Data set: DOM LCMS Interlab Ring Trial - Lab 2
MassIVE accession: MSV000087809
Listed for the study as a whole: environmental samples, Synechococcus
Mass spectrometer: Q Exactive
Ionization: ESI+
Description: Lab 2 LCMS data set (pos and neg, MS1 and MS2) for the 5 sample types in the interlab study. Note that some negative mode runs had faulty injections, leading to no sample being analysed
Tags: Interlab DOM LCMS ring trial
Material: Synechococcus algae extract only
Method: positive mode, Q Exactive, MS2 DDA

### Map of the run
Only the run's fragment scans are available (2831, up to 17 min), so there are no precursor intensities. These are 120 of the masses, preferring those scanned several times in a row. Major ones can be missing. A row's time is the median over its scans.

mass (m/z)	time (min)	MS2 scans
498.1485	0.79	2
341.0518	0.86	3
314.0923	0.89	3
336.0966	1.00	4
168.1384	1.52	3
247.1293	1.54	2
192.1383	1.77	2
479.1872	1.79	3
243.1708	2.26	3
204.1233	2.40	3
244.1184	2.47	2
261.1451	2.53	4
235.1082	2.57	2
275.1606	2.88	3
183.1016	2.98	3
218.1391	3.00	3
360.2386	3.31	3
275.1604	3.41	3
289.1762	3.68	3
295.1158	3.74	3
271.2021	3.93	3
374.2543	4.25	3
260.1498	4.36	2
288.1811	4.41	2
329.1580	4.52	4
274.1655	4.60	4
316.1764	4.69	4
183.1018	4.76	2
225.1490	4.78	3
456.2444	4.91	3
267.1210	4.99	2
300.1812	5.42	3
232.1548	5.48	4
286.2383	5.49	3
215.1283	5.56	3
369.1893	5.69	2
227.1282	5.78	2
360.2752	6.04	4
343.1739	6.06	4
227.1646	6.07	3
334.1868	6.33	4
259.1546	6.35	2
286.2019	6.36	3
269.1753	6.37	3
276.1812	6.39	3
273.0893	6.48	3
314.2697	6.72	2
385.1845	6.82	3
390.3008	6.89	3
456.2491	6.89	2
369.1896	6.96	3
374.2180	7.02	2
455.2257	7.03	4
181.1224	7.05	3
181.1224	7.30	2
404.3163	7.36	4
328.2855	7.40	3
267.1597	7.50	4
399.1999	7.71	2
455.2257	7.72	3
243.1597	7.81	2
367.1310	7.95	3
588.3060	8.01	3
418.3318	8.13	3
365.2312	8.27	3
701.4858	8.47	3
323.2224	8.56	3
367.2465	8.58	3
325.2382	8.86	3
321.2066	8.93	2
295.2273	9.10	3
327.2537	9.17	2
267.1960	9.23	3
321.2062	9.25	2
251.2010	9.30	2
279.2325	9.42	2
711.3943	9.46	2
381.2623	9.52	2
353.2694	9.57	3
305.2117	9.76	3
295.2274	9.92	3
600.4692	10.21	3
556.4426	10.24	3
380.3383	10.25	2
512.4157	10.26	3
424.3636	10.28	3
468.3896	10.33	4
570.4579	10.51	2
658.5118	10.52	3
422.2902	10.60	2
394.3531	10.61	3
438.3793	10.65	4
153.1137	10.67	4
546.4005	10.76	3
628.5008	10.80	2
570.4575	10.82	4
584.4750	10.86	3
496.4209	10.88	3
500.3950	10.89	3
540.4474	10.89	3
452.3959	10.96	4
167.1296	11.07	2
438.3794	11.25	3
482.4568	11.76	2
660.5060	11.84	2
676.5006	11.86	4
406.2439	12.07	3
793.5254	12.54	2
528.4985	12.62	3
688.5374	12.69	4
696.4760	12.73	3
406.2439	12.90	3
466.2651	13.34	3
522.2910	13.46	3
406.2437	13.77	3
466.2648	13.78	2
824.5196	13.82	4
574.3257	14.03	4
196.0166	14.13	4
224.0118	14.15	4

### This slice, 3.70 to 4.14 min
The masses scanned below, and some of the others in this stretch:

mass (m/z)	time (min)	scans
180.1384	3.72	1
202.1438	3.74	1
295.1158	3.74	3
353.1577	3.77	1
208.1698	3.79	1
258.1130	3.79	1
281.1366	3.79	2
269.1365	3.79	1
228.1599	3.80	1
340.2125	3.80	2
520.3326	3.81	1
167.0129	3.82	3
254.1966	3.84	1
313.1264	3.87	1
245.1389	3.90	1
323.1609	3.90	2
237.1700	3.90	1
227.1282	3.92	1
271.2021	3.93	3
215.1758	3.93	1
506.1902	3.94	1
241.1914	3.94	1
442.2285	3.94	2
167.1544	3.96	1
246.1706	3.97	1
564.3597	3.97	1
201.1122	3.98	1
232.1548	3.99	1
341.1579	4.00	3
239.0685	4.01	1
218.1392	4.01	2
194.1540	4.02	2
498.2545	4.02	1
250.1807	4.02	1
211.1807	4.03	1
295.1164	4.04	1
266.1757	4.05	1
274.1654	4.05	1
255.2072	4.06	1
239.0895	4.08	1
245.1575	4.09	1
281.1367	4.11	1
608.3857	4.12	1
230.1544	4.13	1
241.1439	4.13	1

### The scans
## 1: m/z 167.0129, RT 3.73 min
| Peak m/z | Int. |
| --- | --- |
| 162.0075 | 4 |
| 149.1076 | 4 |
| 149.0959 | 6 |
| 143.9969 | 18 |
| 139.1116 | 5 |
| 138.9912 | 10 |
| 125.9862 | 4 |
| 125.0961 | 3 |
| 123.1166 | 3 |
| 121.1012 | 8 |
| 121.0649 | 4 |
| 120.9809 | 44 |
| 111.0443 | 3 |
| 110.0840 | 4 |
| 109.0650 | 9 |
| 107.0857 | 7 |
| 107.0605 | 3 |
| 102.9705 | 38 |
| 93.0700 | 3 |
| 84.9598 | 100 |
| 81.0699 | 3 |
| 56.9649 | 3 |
Reads as inorganic or metal-containing ion.

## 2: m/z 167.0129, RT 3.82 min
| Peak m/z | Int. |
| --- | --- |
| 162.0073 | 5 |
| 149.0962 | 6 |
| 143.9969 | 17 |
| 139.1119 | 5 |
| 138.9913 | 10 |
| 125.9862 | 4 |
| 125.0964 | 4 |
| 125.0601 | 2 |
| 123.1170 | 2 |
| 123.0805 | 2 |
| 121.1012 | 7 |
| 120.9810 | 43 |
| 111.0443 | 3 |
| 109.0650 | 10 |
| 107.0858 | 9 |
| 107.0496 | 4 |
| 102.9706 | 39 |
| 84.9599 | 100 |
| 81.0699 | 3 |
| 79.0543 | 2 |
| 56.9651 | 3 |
Reads as inorganic or metal-containing ion.

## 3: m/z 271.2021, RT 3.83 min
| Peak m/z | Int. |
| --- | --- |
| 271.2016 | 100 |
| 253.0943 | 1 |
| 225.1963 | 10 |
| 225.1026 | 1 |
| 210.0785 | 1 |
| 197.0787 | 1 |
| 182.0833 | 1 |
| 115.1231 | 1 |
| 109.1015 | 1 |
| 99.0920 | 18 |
Likely formula C14H26N2O3 ([M+H]+, ion C14H27N2O3+).
Fragment ions: 99.0920 = C5H11N2+; 109.1015 = C8H13+; 115.1231 = C6H15N2+; 225.1963 = C13H25N2O+; 271.2016 = C14H27N2O3+ precursor

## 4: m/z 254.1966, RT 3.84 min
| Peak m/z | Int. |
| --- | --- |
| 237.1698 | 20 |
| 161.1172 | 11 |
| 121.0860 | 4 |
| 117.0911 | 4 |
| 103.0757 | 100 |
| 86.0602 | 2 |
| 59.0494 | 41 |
Likely formula C11H24O5 ([M+NH4]+, ion C11H28NO5+).
Ranked candidates for C11H24O5 [M+NH4]+: 1-[1-[2-(2-methoxyethoxy)ethoxy]propan-2-yloxy]propan-2-ol, COCCOCCOCC(C)OCC(C)O 0.09; COCCOCCCOCCOCCOC (in silico) 0.06; COCCOCCOCC(C)OCCOC (in silico) 0.03; not listed 0.82
Fragment ions: 59.0494 = C3H7O+; 103.0757 = C5H11O2+; 117.0911 = C6H13O2+; 161.1172 = C8H17O3+; 237.1698 = C11H25O5+

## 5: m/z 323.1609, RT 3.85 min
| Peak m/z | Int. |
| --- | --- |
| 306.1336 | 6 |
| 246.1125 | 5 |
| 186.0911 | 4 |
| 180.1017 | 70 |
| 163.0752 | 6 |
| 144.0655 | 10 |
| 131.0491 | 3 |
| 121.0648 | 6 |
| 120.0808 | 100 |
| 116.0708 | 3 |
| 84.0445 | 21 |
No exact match. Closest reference: 3-amino-4-((1-methoxy-1-oxo-3-phenylpropan-2-yl)amino)-2-oxobutanoic acid pentanoyl chloride, CCCCC(=O)NC(CNC(Cc1ccccc1)C(=O)OC)C(=O)C(=O)O ([M+H]+ 379.1864), shifted by -56.0262 (-C3H4O). Likely C16H22N2O5, observed as [M+H]+. The link is tentative.
Fragment ions: 116.0708 = C5H10NO2+; 120.0808 = C8H10N+; 121.0648 = C8H9O+; 131.0491 = C9H7O+; 144.0655 = C6H10NO3+; 163.0752 = C10H11O2+; 180.1017 = C10H14NO2+

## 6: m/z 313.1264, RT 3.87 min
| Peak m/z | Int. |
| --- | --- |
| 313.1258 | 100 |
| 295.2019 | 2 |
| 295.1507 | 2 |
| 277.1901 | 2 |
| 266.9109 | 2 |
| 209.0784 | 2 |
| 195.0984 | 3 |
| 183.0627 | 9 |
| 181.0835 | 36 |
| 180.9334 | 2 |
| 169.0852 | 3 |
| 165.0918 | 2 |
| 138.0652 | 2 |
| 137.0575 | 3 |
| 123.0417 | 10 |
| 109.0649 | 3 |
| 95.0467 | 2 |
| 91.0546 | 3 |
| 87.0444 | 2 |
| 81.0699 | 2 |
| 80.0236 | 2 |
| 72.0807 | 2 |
Best ion formula, uncertain: C13H22NaO7+. Another ion of the same compound would help confirm this.
Fragment ions: 81.0699 = C6H9+; 87.0444 = C4H7O2+; 91.0546 = C7H7+; 95.0467 = C4H8NaO+; 109.0649 = C7H9O+; 123.0417 = C5H8NaO2+; 137.0575 = C6H10NaO2+; 165.0918 = C10H13O2+; 169.0852 = C9H13O3+; 181.0835 = C8H14NaO3+; 183.0627 = C7H12NaO4+; 195.0984 = C9H16NaO3+; 209.0784 = C9H14NaO4+; 313.1258 = C13H22NaO7+ precursor

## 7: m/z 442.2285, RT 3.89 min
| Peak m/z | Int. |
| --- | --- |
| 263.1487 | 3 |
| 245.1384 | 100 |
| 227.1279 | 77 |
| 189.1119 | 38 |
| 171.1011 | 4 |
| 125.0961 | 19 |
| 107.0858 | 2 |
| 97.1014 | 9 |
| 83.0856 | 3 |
Tentatively the lipid MGMG 9:1;O2 (C18H32O11, [M+NH4]+).
Fragment ions: 97.1014 = C7H13+; 171.1011 = C9H15O3+; 189.1119 = C9H17O4+; 227.1279 = C12H19O4+; 245.1384 = C12H21O5+

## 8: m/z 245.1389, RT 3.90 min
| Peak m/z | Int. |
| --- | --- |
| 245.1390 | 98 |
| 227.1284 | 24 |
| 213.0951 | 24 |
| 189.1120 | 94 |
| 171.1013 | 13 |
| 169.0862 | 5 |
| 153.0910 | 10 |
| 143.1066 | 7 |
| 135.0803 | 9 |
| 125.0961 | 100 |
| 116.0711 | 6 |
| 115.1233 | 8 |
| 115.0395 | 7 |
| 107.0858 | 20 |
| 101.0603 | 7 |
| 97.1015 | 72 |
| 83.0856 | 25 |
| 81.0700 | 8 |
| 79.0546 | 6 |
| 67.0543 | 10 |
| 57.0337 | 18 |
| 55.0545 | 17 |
Ion formula C12H21O5+; adduct and structure open.
Fragment ions: 55.0545 = C4H7+; 57.0337 = C3H5O+; 67.0543 = C5H7+; 79.0546 = C6H7+; 81.0700 = C6H9+; 83.0856 = C6H11+; 97.1015 = C7H13+; 101.0603 = C5H9O2+; 107.0858 = C8H11+; 115.0395 = C5H7O3+; 135.0803 = C9H11O+; 143.1066 = C8H15O2+; 153.0910 = C9H13O2+; 169.0862 = C9H13O3+; 171.1013 = C9H15O3+; 189.1120 = C9H17O4+; 227.1284 = C12H19O4+; 245.1390 = C12H21O5+ precursor

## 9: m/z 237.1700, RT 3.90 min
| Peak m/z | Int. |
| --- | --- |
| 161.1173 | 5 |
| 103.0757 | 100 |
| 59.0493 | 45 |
Elutes with scan 4, and the two masses fit one molecule, C11H24O5, as [M+NH4]+ there and [M+H]+ here. That would make the ion C11H25O5+.
Fragment ions: 59.0493 = C3H7O+; 103.0757 = C5H11O2+; 161.1173 = C8H17O3+

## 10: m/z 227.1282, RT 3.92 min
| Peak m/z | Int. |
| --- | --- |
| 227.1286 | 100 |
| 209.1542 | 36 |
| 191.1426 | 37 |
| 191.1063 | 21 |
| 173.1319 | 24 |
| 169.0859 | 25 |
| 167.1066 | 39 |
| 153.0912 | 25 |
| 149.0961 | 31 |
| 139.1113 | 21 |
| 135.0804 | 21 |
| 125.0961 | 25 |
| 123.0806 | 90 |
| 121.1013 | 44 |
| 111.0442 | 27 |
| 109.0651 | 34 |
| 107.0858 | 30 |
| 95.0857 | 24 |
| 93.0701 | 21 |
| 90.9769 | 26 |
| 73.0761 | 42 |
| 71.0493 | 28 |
Likely formula C12H18O4 ([M+H]+, ion C12H19O4+).
Fragment ions: 71.0493 = C4H7O+; 93.0701 = C7H9+; 95.0857 = C7H11+; 107.0858 = C8H11+; 109.0651 = C7H9O+; 111.0442 = C6H7O2+; 135.0804 = C9H11O+; 139.1113 = C9H15O+; 149.0961 = C10H13O+; 153.0912 = C9H13O2+; 167.1066 = C10H15O2+; 169.0859 = C9H13O3+; 191.1063 = C12H15O2+; 227.1286 = C12H19O4+ precursor

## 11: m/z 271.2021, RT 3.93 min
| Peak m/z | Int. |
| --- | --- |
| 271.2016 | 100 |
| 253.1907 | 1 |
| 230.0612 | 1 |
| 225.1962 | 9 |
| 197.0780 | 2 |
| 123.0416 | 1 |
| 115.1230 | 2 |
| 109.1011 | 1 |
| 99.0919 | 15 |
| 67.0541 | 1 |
Likely formula C14H26N2O3 ([M+H]+, ion C14H27N2O3+).
Fragment ions: 99.0919 = C5H11N2+; 109.1011 = C8H13+; 115.1230 = C6H15N2+; 225.1962 = C13H25N2O+; 271.2016 = C14H27N2O3+ precursor

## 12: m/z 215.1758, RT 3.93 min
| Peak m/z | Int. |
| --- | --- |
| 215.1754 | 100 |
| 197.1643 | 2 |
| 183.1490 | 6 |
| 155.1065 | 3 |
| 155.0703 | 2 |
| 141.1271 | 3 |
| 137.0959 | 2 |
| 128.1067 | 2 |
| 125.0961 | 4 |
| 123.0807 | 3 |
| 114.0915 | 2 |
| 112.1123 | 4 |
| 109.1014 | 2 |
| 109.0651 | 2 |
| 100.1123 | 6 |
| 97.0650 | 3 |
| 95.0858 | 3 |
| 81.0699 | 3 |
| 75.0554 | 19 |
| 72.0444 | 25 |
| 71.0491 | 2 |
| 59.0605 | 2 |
Best ion formula, uncertain: C11H23N2O2+.
Fragment ions: 59.0605 = C2H7N2+; 71.0491 = C4H7O+; 72.0444 = C3H6NO+; 75.0554 = C2H7N2O+; 81.0699 = C6H9+; 95.0858 = C7H11+; 97.0650 = C6H9O+; 100.1123 = C6H14N+; 109.0651 = C7H9O+; 109.1014 = C8H13+; 112.1123 = C7H14N+; 114.0915 = C6H12NO+; 128.1067 = C7H14NO+; 141.1271 = C9H17O+; 155.1065 = C9H15O2+; 183.1490 = C10H19N2O+; 197.1643 = C11H21N2O+; 215.1754 = C11H23N2O2+ precursor

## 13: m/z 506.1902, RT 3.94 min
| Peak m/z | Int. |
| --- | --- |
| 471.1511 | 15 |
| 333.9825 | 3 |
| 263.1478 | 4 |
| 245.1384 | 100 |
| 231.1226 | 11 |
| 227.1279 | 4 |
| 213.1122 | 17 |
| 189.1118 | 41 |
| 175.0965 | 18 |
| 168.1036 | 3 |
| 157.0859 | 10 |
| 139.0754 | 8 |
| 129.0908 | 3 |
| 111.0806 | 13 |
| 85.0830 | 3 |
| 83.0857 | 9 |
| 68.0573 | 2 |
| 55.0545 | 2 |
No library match. No formula scored well. Small ions: 157.0859 C8H13O3+, 111.0806 C7H11O+, 83.0857 C6H11+.

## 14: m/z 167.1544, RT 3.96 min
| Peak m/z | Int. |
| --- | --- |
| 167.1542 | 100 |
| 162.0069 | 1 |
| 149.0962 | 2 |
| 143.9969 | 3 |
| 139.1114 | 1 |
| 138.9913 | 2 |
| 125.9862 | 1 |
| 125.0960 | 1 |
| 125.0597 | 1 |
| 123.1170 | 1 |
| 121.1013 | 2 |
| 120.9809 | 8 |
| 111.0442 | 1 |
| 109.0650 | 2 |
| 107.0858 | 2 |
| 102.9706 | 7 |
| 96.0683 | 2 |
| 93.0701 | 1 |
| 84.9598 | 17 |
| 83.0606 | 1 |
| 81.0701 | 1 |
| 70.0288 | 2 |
Reads as inorganic or metal-containing ion.

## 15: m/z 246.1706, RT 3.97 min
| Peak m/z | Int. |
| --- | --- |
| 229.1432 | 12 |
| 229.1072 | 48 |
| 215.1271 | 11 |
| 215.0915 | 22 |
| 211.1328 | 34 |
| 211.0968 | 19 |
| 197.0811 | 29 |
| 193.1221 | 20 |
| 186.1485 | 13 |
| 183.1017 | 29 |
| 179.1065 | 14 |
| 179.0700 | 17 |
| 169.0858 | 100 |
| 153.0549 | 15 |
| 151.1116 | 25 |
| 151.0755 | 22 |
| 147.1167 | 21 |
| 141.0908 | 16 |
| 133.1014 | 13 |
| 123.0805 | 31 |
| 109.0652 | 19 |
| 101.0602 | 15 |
Likely formula C12H20O4 ([M+NH4]+, ion C12H24NO4+).
Fragment ions: 101.0602 = C5H9O2+; 109.0652 = C7H9O+; 133.1014 = C10H13+; 141.0908 = C8H13O2+; 147.1167 = C11H15+; 151.0755 = C9H11O2+; 151.1116 = C10H15O+; 169.0858 = C9H13O3+; 179.1065 = C11H15O2+; 183.1017 = C10H15O3+; 186.1485 = C10H20NO2+; 193.1221 = C12H17O2+; 211.1328 = C12H19O3+; 215.1271 = C11H19O4+; 229.1432 = C12H21O4+

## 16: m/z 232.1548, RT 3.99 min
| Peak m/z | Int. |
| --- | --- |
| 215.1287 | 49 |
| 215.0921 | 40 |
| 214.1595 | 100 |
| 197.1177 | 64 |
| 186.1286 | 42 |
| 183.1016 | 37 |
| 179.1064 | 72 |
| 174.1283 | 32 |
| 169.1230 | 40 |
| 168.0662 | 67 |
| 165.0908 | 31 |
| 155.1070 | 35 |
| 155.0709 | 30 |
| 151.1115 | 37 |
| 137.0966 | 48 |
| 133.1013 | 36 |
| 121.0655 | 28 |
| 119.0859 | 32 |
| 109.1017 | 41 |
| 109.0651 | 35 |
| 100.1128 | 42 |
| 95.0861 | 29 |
Best ion formula, uncertain: C11H22NO4+.
Fragment ions: 95.0861 = C7H11+; 100.1128 = C6H14N+; 109.0651 = C7H9O+; 109.1017 = C8H13+; 119.0859 = C9H11+; 121.0655 = C8H9O+; 133.1013 = C10H13+; 151.1115 = C10H15O+; 155.0709 = C8H11O3+; 155.1070 = C9H15O2+; 165.0908 = C10H13O2+; 169.1230 = C10H17O2+; 179.1064 = C11H15O2+; 183.1016 = C10H15O3+; 197.1177 = C11H17O3+; 215.1287 = C11H19O4+

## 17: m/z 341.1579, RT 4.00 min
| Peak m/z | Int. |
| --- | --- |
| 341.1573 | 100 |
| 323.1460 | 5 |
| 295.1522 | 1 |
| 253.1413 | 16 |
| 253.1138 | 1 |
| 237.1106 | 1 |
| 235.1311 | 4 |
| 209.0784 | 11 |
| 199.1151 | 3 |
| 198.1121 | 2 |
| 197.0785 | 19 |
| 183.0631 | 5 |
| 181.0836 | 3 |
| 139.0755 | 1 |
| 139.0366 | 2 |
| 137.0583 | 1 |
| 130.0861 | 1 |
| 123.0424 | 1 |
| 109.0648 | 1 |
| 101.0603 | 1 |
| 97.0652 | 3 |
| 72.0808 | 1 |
Best ion formula, uncertain: C15H26NaO7+.
Fragment ions: 97.0652 = C6H9O+; 101.0603 = C5H9O2+; 109.0648 = C7H9O+; 123.0424 = C5H8NaO2+; 137.0583 = C6H10NaO2+; 139.0366 = C5H8NaO3+; 139.0755 = C8H11O2+; 181.0836 = C8H14NaO3+; 183.0631 = C7H12NaO4+; 197.0785 = C8H14NaO4+; 209.0784 = C9H14NaO4+; 235.1311 = C12H20NaO3+; 237.1106 = C11H18NaO4+; 253.1413 = C12H22NaO4+; 295.1522 = C14H24NaO5+; 323.1460 = C15H24NaO6+; 341.1573 = C15H26NaO7+ precursor

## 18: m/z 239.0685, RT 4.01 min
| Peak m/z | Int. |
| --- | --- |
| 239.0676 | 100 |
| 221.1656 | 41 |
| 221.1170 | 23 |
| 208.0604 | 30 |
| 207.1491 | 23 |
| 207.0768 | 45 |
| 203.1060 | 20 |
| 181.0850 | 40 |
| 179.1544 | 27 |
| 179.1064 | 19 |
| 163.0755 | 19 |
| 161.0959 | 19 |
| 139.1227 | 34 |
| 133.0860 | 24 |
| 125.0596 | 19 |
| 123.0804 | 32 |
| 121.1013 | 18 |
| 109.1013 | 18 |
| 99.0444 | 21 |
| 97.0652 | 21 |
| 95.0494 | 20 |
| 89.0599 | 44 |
Ion formula C10H16KO4+; adduct and structure open. Another ion of the same compound would help confirm this.

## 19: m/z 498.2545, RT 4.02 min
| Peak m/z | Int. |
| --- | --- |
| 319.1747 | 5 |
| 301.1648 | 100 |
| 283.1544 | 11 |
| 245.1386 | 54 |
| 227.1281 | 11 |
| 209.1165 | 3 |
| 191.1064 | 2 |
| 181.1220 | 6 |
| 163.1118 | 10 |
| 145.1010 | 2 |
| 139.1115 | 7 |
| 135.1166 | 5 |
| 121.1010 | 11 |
Likely formula C21H36O12 ([M+NH4]+, ion C21H40NO12+).
Fragment ions: 135.1166 = C10H15+; 139.1115 = C9H15O+; 163.1118 = C11H15O+; 181.1220 = C11H17O2+; 227.1281 = C12H19O4+; 245.1386 = C12H21O5+; 301.1648 = C15H25O6+; 319.1747 = C15H27O7+

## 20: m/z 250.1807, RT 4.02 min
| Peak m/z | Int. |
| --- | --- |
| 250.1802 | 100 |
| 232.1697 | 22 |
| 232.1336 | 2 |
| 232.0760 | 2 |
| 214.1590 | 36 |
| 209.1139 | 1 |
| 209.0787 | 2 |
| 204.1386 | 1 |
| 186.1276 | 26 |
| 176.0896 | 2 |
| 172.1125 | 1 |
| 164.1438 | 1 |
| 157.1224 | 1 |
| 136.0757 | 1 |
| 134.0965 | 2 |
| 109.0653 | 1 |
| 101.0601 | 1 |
Likely formula C15H23NO2 ([M+H]+, ion C15H24NO2+).
Fragment ions: 134.0965 = C9H12N+; 186.1276 = C13H16N+; 214.1590 = C15H20N+; 232.1697 = C15H22NO+; 250.1802 = C15H24NO2+ precursor

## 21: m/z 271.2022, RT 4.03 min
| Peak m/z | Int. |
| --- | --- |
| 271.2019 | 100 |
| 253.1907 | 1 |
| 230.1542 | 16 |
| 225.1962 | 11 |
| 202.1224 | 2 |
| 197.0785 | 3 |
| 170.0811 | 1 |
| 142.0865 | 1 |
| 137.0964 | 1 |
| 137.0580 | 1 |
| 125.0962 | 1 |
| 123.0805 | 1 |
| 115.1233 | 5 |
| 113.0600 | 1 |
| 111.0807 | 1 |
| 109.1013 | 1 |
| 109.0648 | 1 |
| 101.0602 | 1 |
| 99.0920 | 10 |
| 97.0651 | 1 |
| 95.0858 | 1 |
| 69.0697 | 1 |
Best ion formula, uncertain: C14H27N2O3+.
Ranked candidates for C14H26N2O3 [M+H]+: 6-(2-oxo-5-pentylimidazolidin-4-yl)hexanoic acid, CCCCCC1NC(=O)NC1CCCCCC(=O)O 0.22; 5-(4-ethylpiperazin-1-yl)-5-oxo-2-propan-2-ylpentanoic acid, CCN1CCN(C(=O)CCC(C(=O)O)C(C)C)CC1 0.03; not listed 0.75
Fragment ions: 69.0697 = C5H9+; 95.0858 = C7H11+; 97.0651 = C6H9O+; 99.0920 = C5H11N2+; 101.0602 = C5H9O2+; 109.0648 = C7H9O+; 109.1013 = C8H13+; 111.0807 = C7H11O+; 113.0600 = C6H9O2+; 115.1233 = C6H15N2+; 142.0865 = C7H12NO2+; 170.0811 = C8H12NO3+; 225.1962 = C13H25N2O+; 253.1907 = C14H25N2O2+; 271.2019 = C14H27N2O3+ precursor

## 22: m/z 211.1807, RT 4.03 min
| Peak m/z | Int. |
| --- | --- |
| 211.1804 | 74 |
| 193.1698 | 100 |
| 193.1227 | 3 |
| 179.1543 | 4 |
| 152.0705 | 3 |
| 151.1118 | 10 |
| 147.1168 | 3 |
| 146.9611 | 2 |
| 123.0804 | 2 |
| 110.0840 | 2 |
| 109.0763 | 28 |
Likely formula C12H22N2O ([M+H]+, ion C12H23N2O+).
Fragment ions: 109.0763 = C6H9N2+; 151.1118 = C10H15O+; 193.1698 = C12H21N2+; 211.1804 = C12H23N2O+ precursor

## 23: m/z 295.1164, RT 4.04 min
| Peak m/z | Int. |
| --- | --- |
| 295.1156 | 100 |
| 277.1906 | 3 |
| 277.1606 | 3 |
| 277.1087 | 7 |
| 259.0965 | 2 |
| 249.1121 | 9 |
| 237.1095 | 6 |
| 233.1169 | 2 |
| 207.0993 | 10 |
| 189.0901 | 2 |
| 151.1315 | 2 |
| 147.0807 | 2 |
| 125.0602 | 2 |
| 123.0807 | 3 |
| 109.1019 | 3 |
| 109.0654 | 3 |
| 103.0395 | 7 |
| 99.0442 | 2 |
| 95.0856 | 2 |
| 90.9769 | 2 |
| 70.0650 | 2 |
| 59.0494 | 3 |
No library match. No formula scored well. Small ions: 125.0602 C7H9O2+, 109.1019 C8H13+, 109.0654 C7H9O+, 103.0395 C4H7O3+, 99.0442 C5H7O2+, 95.0856 C7H11+, 70.0650 C4H8N+, 59.0494 C3H7O+. Often a marker: 70.0650 (proline immonium); isomers are possible.

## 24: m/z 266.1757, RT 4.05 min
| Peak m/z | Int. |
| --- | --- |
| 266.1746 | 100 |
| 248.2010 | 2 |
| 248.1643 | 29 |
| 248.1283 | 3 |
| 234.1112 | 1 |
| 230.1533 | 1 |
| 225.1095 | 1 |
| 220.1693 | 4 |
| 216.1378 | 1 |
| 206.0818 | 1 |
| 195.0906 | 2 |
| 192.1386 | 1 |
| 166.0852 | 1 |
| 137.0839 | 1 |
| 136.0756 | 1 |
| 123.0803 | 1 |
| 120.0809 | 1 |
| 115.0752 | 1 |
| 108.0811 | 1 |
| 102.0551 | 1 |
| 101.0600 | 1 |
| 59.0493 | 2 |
Ion formula C15H24NO3+; adduct and structure open.
Fragment ions: 59.0493 = C3H7O+; 101.0600 = C5H9O2+; 120.0809 = C8H10N+; 216.1378 = C14H18NO+; 220.1693 = C14H22NO+; 230.1533 = C15H20NO+; 248.1643 = C15H22NO2+; 266.1746 = C15H24NO3+ precursor

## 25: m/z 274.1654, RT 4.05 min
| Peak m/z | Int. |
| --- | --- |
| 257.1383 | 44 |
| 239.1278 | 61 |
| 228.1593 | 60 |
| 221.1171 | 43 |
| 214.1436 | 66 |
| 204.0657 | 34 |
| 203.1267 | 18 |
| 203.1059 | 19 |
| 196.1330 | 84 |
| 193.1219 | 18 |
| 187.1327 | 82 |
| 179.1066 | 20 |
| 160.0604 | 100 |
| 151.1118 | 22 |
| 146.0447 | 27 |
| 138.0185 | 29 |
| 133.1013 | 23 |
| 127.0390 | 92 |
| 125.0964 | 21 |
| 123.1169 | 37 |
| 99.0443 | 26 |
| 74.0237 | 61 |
Likely formula C13H23NO5 ([M+H]+, ion C13H24NO5+).
Fragment ions: 74.0237 = C2H4NO2+; 99.0443 = C5H7O2+; 123.1169 = C9H15+; 127.0390 = C6H7O3+; 133.1013 = C10H13+; 138.0185 = C6H4NO3+; 146.0447 = C5H8NO4+; 151.1118 = C10H15O+; 160.0604 = C6H10NO4+; 179.1066 = C11H15O2+; 187.1327 = C10H19O3+; 193.1219 = C12H17O2+; 196.1330 = C11H18NO2+; 203.1059 = C13H15O2+; 214.1436 = C11H20NO3+; 221.1171 = C13H17O3+; 228.1593 = C12H22NO3+; 239.1278 = C13H19O4+; 257.1383 = C13H21O5+

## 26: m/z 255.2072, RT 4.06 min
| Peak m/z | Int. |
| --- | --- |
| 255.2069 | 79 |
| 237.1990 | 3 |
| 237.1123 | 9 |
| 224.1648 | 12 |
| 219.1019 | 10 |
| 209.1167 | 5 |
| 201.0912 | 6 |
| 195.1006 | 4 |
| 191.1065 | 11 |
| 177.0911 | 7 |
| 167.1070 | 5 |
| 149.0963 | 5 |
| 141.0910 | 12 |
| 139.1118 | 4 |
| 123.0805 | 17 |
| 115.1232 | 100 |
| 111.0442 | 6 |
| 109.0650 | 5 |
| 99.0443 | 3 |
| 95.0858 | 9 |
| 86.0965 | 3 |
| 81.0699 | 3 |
Best ion formula, uncertain: C14H27N2O2+.
Fragment ions: 95.0858 = C7H11+; 109.0650 = C7H9O+; 111.0442 = C6H7O2+; 115.1232 = C6H15N2+; 139.1118 = C9H15O+; 141.0910 = C8H13O2+; 167.1070 = C10H15O2+; 224.1648 = C13H22NO2+; 255.2069 = C14H27N2O2+ precursor

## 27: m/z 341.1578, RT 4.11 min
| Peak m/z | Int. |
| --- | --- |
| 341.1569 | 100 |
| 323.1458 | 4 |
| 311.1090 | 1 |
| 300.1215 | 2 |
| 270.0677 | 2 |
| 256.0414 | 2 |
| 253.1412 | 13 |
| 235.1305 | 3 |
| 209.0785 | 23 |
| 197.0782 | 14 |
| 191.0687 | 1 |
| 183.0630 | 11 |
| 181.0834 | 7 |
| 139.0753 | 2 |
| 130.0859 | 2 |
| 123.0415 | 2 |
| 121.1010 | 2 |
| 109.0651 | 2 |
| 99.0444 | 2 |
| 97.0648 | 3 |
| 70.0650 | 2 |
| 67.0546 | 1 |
Best ion formula, uncertain: C15H26NaO7+.
Fragment ions: 67.0546 = C5H7+; 97.0648 = C6H9O+; 99.0444 = C5H7O2+; 109.0651 = C7H9O+; 123.0415 = C5H8NaO2+; 139.0753 = C8H11O2+; 181.0834 = C8H14NaO3+; 183.0630 = C7H12NaO4+; 191.0687 = C9H12NaO3+; 197.0782 = C8H14NaO4+; 209.0785 = C9H14NaO4+; 235.1305 = C12H20NaO3+; 253.1412 = C12H22NaO4+; 323.1458 = C15H24NaO6+; 341.1569 = C15H26NaO7+ precursor

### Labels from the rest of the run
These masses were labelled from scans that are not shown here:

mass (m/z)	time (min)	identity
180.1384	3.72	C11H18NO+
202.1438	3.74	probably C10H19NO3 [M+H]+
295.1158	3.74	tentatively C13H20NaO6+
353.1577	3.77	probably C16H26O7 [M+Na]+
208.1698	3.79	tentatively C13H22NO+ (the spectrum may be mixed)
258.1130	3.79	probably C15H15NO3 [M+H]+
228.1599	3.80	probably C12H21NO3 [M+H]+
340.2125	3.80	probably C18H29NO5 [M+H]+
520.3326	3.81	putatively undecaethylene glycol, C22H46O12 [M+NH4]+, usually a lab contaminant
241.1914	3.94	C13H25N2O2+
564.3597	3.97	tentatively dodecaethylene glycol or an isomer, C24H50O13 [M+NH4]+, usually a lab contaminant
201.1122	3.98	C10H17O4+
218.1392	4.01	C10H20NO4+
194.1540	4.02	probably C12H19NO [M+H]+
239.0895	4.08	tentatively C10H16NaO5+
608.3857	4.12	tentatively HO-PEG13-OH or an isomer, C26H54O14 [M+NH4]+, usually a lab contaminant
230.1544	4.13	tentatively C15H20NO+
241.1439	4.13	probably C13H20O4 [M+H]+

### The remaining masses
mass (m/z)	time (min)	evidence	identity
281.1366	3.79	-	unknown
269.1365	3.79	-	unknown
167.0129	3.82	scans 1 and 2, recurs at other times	probably an inorganic or metal-containing ion (perhaps background, or a peak's tail)
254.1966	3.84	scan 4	probably C11H24O5 [M+NH4]+
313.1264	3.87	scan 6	tentatively C13H22NaO7+
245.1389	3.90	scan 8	C12H21O5+
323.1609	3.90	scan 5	probably C16H22N2O5 [M+H]+
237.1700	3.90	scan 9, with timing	probably [M+H]+ of the molecule that gives 254.1966 (C11H24O5)
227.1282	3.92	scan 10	probably C12H18O4 [M+H]+
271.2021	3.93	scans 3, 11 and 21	probably C14H26N2O3 [M+H]+
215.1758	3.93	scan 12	tentatively C11H23N2O2+
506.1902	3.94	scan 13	unknown
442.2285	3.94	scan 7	tentatively MGMG 9:1;O2, C18H32O11 [M+NH4]+
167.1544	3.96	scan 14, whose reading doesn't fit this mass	unknown
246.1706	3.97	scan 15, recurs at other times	probably C12H20O4 [M+NH4]+ (perhaps background, or a peak's tail)
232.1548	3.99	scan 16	tentatively C11H22NO4+
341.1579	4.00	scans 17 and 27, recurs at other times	tentatively C15H26NaO7+ (perhaps background, or a peak's tail)
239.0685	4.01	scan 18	probably C10H16KO4+
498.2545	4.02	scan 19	probably C21H36O12 [M+NH4]+
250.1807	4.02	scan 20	probably C15H23NO2 [M+H]+
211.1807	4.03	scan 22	probably C12H22N2O [M+H]+
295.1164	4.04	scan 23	unknown
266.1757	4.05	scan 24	C15H24NO3+
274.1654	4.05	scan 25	probably C13H23NO5 [M+H]+
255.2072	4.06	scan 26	tentatively C14H27N2O2+
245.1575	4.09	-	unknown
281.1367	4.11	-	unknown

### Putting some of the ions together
- At 3.84 min, 2 masses probably come from one molecule, C11H24O5: 254.1966 [M+NH4]+ and 237.1700 [M+H]+.